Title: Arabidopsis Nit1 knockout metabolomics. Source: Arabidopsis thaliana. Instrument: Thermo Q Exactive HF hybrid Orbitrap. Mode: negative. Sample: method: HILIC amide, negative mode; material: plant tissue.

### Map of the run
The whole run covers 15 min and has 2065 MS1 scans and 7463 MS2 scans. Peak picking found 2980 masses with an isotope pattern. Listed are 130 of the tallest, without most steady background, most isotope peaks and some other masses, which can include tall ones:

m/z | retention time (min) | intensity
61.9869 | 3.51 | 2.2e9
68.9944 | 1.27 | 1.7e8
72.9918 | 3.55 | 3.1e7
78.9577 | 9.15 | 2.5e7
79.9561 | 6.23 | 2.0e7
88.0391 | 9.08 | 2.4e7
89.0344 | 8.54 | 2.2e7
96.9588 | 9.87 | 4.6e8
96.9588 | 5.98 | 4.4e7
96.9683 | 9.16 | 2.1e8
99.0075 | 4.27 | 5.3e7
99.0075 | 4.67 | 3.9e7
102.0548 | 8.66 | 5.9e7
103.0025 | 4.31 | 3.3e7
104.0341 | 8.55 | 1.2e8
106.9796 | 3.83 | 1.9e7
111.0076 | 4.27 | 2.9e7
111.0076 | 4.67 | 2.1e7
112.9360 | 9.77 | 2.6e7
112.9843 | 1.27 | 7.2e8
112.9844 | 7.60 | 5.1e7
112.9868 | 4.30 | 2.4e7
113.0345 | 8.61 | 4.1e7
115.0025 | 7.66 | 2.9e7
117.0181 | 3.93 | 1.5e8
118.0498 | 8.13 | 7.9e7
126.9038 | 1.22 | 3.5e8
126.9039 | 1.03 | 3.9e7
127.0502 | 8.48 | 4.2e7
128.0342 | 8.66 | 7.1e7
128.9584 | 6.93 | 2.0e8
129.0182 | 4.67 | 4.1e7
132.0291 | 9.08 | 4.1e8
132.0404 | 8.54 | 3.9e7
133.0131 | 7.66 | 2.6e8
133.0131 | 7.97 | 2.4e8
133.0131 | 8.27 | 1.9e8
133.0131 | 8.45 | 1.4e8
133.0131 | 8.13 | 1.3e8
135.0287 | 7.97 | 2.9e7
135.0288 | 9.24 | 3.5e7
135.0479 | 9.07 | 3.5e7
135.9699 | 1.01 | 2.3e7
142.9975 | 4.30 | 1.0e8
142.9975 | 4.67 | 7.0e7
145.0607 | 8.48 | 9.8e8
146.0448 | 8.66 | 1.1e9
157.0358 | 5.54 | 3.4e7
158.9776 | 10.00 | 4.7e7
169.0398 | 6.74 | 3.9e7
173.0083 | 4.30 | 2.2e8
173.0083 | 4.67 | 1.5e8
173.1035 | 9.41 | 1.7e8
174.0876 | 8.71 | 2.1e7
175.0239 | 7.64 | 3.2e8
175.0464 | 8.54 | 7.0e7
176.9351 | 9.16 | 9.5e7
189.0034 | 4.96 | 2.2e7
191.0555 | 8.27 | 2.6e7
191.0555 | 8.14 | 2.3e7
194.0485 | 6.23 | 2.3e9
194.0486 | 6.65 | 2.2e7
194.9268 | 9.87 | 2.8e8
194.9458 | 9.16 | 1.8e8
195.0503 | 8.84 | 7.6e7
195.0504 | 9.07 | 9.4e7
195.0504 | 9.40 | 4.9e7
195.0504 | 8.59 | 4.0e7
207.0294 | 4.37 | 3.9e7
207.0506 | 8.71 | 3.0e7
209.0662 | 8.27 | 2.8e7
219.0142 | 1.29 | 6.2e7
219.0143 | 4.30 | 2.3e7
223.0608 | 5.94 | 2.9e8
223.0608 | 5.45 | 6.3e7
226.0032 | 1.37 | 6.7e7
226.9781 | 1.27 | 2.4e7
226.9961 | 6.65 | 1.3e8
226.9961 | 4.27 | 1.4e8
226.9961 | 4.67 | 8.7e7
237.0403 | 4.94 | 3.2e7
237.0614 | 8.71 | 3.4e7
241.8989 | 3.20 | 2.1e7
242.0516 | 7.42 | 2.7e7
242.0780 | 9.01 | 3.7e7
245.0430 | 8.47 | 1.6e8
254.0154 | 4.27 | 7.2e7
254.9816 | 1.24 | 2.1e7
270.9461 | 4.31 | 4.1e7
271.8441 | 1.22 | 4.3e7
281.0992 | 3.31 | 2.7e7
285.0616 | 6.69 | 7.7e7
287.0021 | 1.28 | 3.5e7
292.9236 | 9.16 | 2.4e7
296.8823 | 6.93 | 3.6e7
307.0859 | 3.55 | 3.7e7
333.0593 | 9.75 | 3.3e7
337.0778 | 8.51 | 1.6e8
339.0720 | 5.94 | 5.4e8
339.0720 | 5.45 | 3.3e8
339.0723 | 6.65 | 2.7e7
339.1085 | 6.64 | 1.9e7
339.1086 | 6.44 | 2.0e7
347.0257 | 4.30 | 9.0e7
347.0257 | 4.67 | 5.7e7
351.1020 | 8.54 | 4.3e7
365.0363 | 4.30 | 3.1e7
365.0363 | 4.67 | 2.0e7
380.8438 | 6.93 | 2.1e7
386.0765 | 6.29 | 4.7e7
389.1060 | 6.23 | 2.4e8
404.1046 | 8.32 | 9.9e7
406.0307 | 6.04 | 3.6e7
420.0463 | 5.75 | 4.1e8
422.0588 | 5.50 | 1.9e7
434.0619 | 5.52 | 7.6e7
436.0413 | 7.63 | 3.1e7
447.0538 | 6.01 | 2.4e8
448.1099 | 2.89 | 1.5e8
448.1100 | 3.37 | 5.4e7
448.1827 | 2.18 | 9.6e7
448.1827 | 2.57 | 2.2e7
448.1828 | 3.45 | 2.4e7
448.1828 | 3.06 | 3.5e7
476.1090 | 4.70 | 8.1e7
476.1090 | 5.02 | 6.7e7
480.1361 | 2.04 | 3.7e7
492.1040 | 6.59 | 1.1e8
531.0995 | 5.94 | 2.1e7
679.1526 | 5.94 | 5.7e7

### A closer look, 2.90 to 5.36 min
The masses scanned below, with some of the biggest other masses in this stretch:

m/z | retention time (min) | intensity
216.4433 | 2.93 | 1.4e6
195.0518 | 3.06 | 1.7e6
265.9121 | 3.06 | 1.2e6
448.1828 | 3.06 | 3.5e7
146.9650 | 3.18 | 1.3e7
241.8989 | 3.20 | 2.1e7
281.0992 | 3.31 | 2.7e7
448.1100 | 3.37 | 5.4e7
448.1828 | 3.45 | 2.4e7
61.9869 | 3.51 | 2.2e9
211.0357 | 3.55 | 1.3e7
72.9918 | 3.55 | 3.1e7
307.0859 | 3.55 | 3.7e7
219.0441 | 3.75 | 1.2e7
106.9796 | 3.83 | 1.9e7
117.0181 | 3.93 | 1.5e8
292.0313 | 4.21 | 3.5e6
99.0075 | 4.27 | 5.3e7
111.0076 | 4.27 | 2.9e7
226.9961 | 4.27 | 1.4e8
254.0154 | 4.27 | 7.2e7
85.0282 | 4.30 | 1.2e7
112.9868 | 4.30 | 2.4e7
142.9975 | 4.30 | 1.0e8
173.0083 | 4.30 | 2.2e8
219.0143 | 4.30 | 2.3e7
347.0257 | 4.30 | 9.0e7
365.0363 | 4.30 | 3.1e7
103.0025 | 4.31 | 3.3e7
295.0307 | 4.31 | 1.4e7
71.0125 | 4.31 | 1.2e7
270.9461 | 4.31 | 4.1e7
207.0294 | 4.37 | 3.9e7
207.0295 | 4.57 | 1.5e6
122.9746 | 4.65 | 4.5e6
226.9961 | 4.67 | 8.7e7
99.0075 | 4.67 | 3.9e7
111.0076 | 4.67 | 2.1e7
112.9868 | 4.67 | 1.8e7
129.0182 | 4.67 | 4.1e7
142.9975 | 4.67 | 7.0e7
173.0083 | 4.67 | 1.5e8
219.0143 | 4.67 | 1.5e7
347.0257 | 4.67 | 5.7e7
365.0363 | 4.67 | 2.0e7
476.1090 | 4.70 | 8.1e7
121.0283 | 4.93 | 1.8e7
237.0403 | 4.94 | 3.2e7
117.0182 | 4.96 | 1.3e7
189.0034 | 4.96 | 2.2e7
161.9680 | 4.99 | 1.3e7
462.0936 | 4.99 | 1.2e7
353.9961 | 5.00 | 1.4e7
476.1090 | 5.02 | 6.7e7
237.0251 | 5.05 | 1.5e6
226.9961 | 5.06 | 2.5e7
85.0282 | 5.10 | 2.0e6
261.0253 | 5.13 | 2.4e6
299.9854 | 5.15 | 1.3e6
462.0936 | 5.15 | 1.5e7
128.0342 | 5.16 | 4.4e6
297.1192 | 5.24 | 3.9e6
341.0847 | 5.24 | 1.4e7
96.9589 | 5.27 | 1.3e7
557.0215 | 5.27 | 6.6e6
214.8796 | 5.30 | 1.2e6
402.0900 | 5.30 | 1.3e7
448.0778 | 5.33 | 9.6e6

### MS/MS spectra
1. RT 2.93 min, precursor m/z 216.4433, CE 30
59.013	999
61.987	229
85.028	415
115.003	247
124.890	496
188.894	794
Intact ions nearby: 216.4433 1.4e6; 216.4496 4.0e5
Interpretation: Not annotated.

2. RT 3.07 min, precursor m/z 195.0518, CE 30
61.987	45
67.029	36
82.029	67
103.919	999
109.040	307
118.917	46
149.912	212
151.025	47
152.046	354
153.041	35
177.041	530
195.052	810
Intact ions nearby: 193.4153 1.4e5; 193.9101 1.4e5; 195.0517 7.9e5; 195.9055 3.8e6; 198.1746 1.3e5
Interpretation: Tentative composition C7H7N4O3-.

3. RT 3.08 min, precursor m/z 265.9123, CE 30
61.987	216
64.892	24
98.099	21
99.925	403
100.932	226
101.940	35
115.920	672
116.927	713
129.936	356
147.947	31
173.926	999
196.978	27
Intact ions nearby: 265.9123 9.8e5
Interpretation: Reads as inorganic or metal-containing ion.

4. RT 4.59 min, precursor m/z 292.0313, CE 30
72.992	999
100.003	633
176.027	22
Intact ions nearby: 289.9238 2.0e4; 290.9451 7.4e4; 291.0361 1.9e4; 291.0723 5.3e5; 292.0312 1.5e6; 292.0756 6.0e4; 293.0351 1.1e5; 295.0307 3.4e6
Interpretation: C9H10NO10- fits the precursor's mass; [M-H]- of C9H11NO10. Structure not assigned.
Annotated peaks:
- 72.992 C2HO3-
- 100.003 C3H2NO3- (C6H8O7 lost)

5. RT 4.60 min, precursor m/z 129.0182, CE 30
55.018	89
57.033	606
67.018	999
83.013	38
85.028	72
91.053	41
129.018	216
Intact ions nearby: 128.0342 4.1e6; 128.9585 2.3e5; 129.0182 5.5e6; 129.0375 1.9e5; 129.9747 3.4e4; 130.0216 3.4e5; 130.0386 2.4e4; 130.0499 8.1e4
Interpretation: Ion formula C5H5O4-; adduct and structure open.
Annotated peaks:
- 55.018 C3H3O- (C2H2O3 lost)
- 57.033 C3H5O- (C2O3 lost)
- 67.018 C4H3O- (CH2O3 lost)
- 85.028 C4H5O2- (CO2 lost)
- 129.018 C5H5O4- precursor

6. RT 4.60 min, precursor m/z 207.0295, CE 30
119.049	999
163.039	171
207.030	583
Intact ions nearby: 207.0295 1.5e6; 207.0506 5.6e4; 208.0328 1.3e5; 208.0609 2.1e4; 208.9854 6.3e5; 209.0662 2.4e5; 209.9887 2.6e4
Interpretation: C10H7O5-; most likely C10H8O5 as [M-H]-. No structure assigned.
Annotated peaks:
- 119.049 C8H7O- (C2O4 lost)
- 163.039 C9H7O3- (CO2 lost)
- 207.030 C10H7O5- precursor
Chance of each structure for C10H8O5 [M-H]-:
- 4-(2-carboxyethenyl)-2-hydroxybenzoic acid, O=C(O)C=Cc1ccc(C(=O)O)c(O)c1 0.08
- 5-[(E)-2-carboxyethenyl]-2-hydroxybenzoic acid, O=C(O)C=Cc1ccc(O)c(C(=O)O)c1 0.04
- 2-(4-hydroxy-3-oxo-1H-2-benzofuran-1-yl)acetic acid, O=C(O)CC1OC(=O)c2c(O)cccc21 0.04
- other 0.84

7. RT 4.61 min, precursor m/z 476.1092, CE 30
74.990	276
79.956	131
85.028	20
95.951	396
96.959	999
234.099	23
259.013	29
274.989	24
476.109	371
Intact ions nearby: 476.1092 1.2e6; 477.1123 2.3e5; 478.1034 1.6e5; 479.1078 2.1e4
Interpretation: C16H31NO9S3, seen as [M-H]-. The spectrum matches (Methylsulfanyl)octyl glucosinolate, CSCCCCCCCCC(=NOS(=O)(=O)O)SC1OC(CO)C(O)C(O)C1O (MSI level 2). (Organic oxygen compounds / Organooxygen compounds).
Annotated peaks:
- 74.990 C2H3OS-
- 85.028 C4H5O2-
- 96.959 HO4S- hydrogen sulfate
- 234.099 C10H20NOS2-
- 274.989 C6H11O8S2-
- 476.109 C16H30NO9S3- precursor

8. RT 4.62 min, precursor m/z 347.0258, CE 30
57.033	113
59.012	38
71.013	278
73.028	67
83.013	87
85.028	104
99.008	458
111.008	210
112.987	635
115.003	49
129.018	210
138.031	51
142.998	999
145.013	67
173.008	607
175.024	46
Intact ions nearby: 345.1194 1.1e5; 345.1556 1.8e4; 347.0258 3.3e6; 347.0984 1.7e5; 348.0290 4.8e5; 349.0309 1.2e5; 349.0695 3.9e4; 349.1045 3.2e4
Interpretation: Ion formula C12H11O12-; adduct and structure open.
Annotated peaks:
- 57.033 C3H5O-
- 71.013 C3H3O2-
- 73.028 C3H5O2-
- 83.013 C4H3O2-
- 85.028 C4H5O2-
- 99.008 C4H3O3-
- 111.008 C5H3O3-
- 112.987 C4HO4-
- 115.003 C4H3O4-
- 129.018 C5H5O4-
- 142.998 C5H3O5-
- 145.013 C5H5O5-
- 173.008 C6H5O6- (C6H6O6 lost)
- 175.024 C6H7O6- (C6H4O6 lost)

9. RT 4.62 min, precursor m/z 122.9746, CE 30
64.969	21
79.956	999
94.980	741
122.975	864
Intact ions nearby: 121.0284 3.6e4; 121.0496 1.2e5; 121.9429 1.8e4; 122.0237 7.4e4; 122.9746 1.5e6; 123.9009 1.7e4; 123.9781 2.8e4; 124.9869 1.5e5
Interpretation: C2H3O4S-; most likely C2H4O4S as [M-H]-. No structure assigned. Likely class: Organic sulfonic acids and derivatives.
Annotated peaks:
- 94.980 CH3O3S- (CO lost)
- 122.975 C2H3O4S- precursor
Chance of each structure for C2H4O4S [M-H]-:
- Sulfoacetaldehyde, O=CCS(=O)(=O)O 0.39
- oxirane-2-sulfonic acid, O=S(=O)(O)C1CO1 0.04
- other 0.57

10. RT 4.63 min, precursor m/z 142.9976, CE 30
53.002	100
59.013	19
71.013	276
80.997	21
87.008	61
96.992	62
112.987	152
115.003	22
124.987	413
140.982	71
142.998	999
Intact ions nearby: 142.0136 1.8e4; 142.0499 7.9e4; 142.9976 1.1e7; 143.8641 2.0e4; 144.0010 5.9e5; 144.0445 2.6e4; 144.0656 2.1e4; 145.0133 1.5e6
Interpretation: Elutes with scan 8, which has this ion among its fragments, so it may be a piece formed before the scan. Without that clue: Ion formula C5H3O5-; adduct and structure open.
Annotated peaks:
- 53.002 C3HO- (C2H2O4 lost)
- 59.013 C2H3O2- (C3O3 lost)
- 71.013 C3H3O2- (C2O3 lost)
- 80.997 C4HO2- (CH2O3 lost)
- 87.008 C3H3O3- (C2O2 lost)
- 96.992 C4HO3- (CH2O2 lost)
- 112.987 C4HO4- (CH2O lost)
- 115.003 C4H3O4- (CO lost)
- 142.998 C5H3O5- precursor

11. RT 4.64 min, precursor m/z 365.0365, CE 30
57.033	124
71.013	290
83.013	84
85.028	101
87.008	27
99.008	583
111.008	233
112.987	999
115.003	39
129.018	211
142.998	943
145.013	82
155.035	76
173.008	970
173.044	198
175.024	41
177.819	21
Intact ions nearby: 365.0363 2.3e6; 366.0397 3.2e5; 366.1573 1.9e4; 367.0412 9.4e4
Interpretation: Ion formula C12H13O13-; adduct and structure open. Another ion of the same compound would help confirm this.
Annotated peaks:
- 57.033 C3H5O-
- 71.013 C3H3O2-
- 83.013 C4H3O2-
- 85.028 C4H5O2-
- 99.008 C4H3O3-
- 111.008 C5H3O3-
- 112.987 C4HO4-
- 129.018 C5H5O4-
- 142.998 C5H3O5-
- 145.013 C5H5O5-
- 155.035 C7H7O4-
- 173.008 C6H5O6- (C6H8O7 lost)
- 173.044 C7H9O5- (C5H4O8 lost)
- 175.024 C6H7O6- (C6H6O7 lost)

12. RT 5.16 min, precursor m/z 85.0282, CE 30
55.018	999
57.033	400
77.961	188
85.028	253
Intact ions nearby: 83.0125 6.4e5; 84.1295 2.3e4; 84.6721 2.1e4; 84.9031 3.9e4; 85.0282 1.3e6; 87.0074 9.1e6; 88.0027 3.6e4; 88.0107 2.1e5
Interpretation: C4H5O2-; most likely C4H6O2 as [M-H]-. No structure assigned.
Annotated peaks:
- 55.018 C3H3O- (CH2O lost)
- 57.033 C3H5O- (CO lost)
- 85.028 C4H5O2- precursor

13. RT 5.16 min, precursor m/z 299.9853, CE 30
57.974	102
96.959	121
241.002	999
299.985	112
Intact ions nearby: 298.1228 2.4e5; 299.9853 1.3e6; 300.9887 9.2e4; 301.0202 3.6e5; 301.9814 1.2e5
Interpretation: Tentative composition C7H10NO8S2-.

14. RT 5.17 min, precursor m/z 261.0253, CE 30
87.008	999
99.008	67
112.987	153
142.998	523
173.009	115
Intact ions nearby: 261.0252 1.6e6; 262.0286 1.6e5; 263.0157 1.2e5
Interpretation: C9H9O9-; most likely C9H10O9 as [M-H]-. No structure assigned.
Annotated peaks:
- 87.008 C3H3O3- (C6H6O6 lost)
- 99.008 C4H3O3- (C5H6O6 lost)
- 112.987 C4HO4- (C5H8O5 lost)
- 142.998 C5H3O5- (C4H6O4 lost)
- 173.009 C6H5O6- (C3H4O3 lost)

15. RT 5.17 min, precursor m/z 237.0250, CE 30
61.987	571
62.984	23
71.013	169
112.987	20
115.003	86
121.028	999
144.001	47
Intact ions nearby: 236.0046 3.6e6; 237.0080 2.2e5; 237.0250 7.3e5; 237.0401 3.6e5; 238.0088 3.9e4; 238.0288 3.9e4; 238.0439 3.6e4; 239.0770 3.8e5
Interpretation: Tentative composition C7H9O9-. Another ion of the same compound would help confirm this.

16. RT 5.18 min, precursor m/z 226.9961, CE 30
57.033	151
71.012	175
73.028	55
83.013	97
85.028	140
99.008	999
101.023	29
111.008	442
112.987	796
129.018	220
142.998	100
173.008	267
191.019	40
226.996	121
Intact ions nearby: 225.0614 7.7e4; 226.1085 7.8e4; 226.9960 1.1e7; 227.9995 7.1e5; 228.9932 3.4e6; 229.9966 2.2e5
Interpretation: C6H8ClO7-; most likely C6H9ClO7 as [M-H]-. No structure assigned.
Annotated peaks:
- 57.033 C3H5O- (C3H3ClO6 lost)
- 71.012 C3H3O2- (C3H5ClO5 lost)
- 73.028 C3H5O2- (C3H3ClO5 lost)
- 83.013 C4H3O2- (C2H5ClO5 lost)
- 85.028 C4H5O2- (C2H3ClO5 lost)
- 99.008 C4H3O3- (C2H5ClO4 lost)
- 111.008 C5H3O3-
- 112.987 C4HO4-
- 129.018 C5H5O4- (CH3ClO3 lost)
- 142.998 C5H3O5-
- 173.008 C6H5O6-
- 191.019 C6H7O7- (HCl lost)
- 226.996 C6H8ClO7- precursor
Chance of each structure:
- O=C1OC(C(O)CO)C2(O)OC12O as [M+Cl]- 0.08
- 5-[(1S)-1,2-dihydroxyethyl]-4-hydroperoxyoxolane-2,3-dione, O=C1OC(C(O)CO)C(OO)C1=O as [M+Cl]- 0.07
- 5-[(1S)-1,2-dihydroxyethyl]-3,3-dihydroxyoxolane-2,4-dione, O=C1OC(C(O)CO)C(=O)C1(O)O as [M+Cl]- 0.06
- O=C(O)C(O)C(O)C(Cl)C(O)C(=O)O as [M-H]- (in silico) 0.04
- other 0.75

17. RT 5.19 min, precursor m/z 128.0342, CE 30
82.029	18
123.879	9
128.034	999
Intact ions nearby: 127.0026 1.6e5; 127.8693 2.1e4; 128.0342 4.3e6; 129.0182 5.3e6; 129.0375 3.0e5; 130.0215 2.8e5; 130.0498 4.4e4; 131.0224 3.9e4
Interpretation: Tentative composition C5H6NO3-. A better scan would help confirm this.
Annotated peaks:
- 82.029 C4H4NO- (CH2O2 lost)
- 128.034 C5H6NO3- precursor

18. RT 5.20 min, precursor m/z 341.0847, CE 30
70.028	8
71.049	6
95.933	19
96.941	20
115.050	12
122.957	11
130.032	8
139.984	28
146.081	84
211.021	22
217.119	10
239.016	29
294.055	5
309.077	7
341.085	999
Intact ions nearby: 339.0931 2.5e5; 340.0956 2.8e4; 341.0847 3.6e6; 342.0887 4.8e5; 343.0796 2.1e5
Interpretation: Low-mass fragments fit 146.081 C6H12NO3-, 70.028 C3H4NO-. Candidate ion formulas, none certain: C11H21N2O6S2- 0.13.

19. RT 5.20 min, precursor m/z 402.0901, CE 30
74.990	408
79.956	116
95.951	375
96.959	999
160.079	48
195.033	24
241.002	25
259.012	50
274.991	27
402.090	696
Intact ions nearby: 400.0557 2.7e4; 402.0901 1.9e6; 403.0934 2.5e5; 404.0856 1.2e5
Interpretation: Candidate ion formulas, none certain: C13H24NO9S2- 0.17.

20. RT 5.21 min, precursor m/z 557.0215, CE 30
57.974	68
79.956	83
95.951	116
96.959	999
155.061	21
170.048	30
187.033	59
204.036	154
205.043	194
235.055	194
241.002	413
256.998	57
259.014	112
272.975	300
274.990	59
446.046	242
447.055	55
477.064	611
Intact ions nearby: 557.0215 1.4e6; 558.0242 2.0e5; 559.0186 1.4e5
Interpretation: Tentative composition C17H21N2O13S3-.
Annotated peaks:
- 57.974 CNS-
- 96.959 HO4S-
- 187.033 C10H7N2S-
- 241.002 C9H7NO5S-•
- 446.046 C17H18O12S-•
- 447.055 C17H19O12S- (H2N2OS2 lost)
Chance of each structure for C17H22N2O13S3 [M-H]-:
- COn1cc(CC(=NOS(=O)(=O)O)SC2OC(CO)C(O)C(OS(=O)(=O)O)C2O)c2ccccc21 (in silico) 0.15
- other 0.85

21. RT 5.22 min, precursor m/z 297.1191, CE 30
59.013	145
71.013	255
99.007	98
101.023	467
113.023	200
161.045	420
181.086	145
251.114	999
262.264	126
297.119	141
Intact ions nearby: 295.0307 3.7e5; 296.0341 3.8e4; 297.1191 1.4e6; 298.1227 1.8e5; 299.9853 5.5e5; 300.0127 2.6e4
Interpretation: Ion formula C11H21O9-; adduct and structure open.
Annotated peaks:
- 59.013 C2H3O2-
- 71.013 C3H3O2-
- 99.007 C4H3O3-
- 101.023 C4H5O3- (C7H16O6 lost)
- 113.023 C5H5O3-
- 161.045 C6H9O5- (C5H12O4 lost)
- 181.086 C10H13O3-
- 297.119 C11H21O9- precursor

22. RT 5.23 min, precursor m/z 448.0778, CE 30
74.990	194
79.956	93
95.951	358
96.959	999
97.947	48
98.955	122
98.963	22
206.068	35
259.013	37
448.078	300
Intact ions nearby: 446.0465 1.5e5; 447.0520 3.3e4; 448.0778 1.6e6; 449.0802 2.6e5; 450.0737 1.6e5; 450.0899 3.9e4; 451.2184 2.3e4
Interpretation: [M-H]- of C14H27NO9S3; best candidate, uncertain: Glucolesquerellin, CSCCCCCCC(=NOS(=O)(=O)O)SC1OC(CO)C(O)C(O)C1O. Likely class: Organooxygen compounds.
Annotated peaks:
- 74.990 C2H3OS-
- 96.959 HO4S-
- 448.078 C14H26NO9S3- precursor
Chance of each structure for C14H27NO9S3 [M-H]-:
- Glucolesquerellin, CSCCCCCCC(=NOS(=O)(=O)O)SC1OC(CO)C(O)C(O)C1O 0.54
- other 0.46

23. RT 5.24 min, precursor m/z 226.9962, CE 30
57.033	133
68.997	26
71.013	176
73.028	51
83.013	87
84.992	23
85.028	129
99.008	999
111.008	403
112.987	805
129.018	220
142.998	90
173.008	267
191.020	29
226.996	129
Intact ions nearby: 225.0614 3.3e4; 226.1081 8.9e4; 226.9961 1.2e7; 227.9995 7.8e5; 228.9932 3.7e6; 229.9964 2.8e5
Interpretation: C6H8ClO7-; most likely C6H9ClO7 as [M-H]-. No structure assigned.
Annotated peaks:
- 57.033 C3H5O- (C3H3ClO6 lost)
- 71.013 C3H3O2- (C3H5ClO5 lost)
- 73.028 C3H5O2- (C3H3ClO5 lost)
- 83.013 C4H3O2- (C2H5ClO5 lost)
- 85.028 C4H5O2- (C2H3ClO5 lost)
- 99.008 C4H3O3- (C2H5ClO4 lost)
- 111.008 C5H3O3-
- 112.987 C4HO4-
- 129.018 C5H5O4- (CH3ClO3 lost)
- 142.998 C5H3O5-
- 173.008 C6H5O6-
- 226.996 C6H8ClO7- precursor
Chance of each structure:
- O=C1OC(C(O)CO)C2(O)OC12O as [M+Cl]- 0.08
- 5-[(1S)-1,2-dihydroxyethyl]-4-hydroperoxyoxolane-2,3-dione, O=C1OC(C(O)CO)C(OO)C1=O as [M+Cl]- 0.07
- 5-[(1S)-1,2-dihydroxyethyl]-3,3-dihydroxyoxolane-2,4-dione, O=C1OC(C(O)CO)C(=O)C1(O)O as [M+Cl]- 0.06
- O=C(O)C(O)C(O)C(Cl)C(O)C(=O)O as [M-H]- (in silico) 0.04
- other 0.75

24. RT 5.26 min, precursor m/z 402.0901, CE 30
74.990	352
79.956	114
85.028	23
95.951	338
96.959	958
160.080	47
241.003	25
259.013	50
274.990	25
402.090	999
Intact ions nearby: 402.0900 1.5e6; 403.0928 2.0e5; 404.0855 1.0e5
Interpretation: Candidate ion formulas, none certain: C15H21N3O6PS- 0.08.

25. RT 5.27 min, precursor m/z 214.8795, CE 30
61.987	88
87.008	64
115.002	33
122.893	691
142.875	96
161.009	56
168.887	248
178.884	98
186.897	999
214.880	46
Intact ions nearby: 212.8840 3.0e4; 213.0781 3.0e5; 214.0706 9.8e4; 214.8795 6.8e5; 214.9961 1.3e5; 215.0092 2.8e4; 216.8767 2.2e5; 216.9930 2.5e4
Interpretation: Reads as inorganic or metal-containing ion.

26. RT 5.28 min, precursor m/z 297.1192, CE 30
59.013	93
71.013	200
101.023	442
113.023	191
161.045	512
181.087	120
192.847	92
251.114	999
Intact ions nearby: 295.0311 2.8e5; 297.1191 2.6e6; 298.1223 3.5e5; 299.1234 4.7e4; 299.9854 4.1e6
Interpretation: Ion formula C11H21O9-; adduct and structure open.
Annotated peaks:
- 59.013 C2H3O2-
- 71.013 C3H3O2-
- 101.023 C4H5O3- (C7H16O6 lost)
- 113.023 C5H5O3-
- 161.045 C6H9O5- (C5H12O4 lost)
- 181.087 C10H13O3-

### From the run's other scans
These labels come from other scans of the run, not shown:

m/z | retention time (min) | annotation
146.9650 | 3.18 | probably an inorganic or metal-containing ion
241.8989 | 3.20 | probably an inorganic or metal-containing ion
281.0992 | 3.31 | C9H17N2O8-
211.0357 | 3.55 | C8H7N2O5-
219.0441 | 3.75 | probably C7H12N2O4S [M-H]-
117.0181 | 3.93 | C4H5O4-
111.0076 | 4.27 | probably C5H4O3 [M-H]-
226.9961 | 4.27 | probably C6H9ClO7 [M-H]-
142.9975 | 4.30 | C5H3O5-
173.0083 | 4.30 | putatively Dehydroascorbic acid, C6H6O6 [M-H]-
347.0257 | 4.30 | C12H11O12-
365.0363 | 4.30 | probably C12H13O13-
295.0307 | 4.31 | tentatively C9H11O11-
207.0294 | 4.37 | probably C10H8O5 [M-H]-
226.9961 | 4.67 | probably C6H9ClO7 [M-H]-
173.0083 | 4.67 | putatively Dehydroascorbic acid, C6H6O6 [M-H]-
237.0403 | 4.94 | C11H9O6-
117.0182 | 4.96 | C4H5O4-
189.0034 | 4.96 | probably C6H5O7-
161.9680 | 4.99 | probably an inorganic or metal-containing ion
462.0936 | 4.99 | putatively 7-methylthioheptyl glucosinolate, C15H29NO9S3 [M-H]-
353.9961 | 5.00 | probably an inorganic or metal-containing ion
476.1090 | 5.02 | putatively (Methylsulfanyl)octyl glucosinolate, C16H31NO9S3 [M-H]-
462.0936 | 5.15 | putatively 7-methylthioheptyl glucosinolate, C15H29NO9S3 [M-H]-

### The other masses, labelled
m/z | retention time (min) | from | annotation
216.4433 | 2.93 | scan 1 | unknown
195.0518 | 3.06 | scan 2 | tentatively C7H7N4O3-
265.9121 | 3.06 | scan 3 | probably an inorganic or metal-containing ion
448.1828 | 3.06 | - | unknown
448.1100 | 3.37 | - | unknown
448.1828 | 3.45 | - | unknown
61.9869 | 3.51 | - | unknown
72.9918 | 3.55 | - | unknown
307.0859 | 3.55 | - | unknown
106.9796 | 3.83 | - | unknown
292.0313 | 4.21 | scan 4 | probably C9H11NO10 [M-H]-
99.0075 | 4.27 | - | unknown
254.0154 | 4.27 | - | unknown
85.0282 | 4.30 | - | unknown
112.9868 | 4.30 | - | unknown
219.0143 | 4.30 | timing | probably [M+HCOO]- of the molecule that gives 173.0083 (putatively Dehydroascorbic acid)
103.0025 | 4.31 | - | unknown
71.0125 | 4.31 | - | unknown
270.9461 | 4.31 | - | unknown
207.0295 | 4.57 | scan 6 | probably C10H8O5 [M-H]-
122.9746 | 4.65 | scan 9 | probably C2H4O4S [M-H]-
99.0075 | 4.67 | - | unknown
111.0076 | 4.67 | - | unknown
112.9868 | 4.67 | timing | probably an in-source fragment of the molecule that gives 142.9975 (C5H3O5-)
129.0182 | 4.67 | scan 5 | C5H5O4-
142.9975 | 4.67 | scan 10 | C5H3O5-
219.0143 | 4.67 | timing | probably [M+HCOO]- of the molecule that gives 173.0083 (putatively Dehydroascorbic acid)
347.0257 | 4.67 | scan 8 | C12H11O12-
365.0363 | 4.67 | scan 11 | probably C12H13O13-
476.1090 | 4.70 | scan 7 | putatively (Methylsulfanyl)octyl glucosinolate, C16H31NO9S3 [M-H]-
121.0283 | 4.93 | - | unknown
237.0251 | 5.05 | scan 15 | tentatively C7H9O9-
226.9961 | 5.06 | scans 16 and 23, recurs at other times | probably C6H9ClO7 [M-H]- (perhaps background, or a peak's tail)
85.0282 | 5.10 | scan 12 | probably C4H6O2 [M-H]-
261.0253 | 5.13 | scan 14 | probably C9H10O9 [M-H]-
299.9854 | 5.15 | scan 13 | tentatively C7H10NO8S2-
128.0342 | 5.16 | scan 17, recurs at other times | tentatively C5H6NO3- (perhaps background, or a peak's tail)
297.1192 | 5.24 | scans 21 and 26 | C11H21O9-
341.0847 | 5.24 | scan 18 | unknown
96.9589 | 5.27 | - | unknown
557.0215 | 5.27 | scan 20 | tentatively C17H21N2O13S3-
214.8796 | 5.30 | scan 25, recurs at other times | probably an inorganic or metal-containing ion (perhaps background, or a peak's tail)
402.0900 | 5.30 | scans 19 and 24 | unknown
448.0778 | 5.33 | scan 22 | tentatively Glucolesquerellin, C14H27NO9S3 [M-H]-

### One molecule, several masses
- At 4.30 min, 2 masses probably come from one molecule, putatively Dehydroascorbic acid (C6H6O6): 173.0083 [M-H]- and 219.0143 [M+HCOO]-.
- At 4.67 min, 2 masses probably come from one molecule, putatively Dehydroascorbic acid (C6H6O6): 173.0083 [M-H]- and 219.0143 [M+HCOO]-.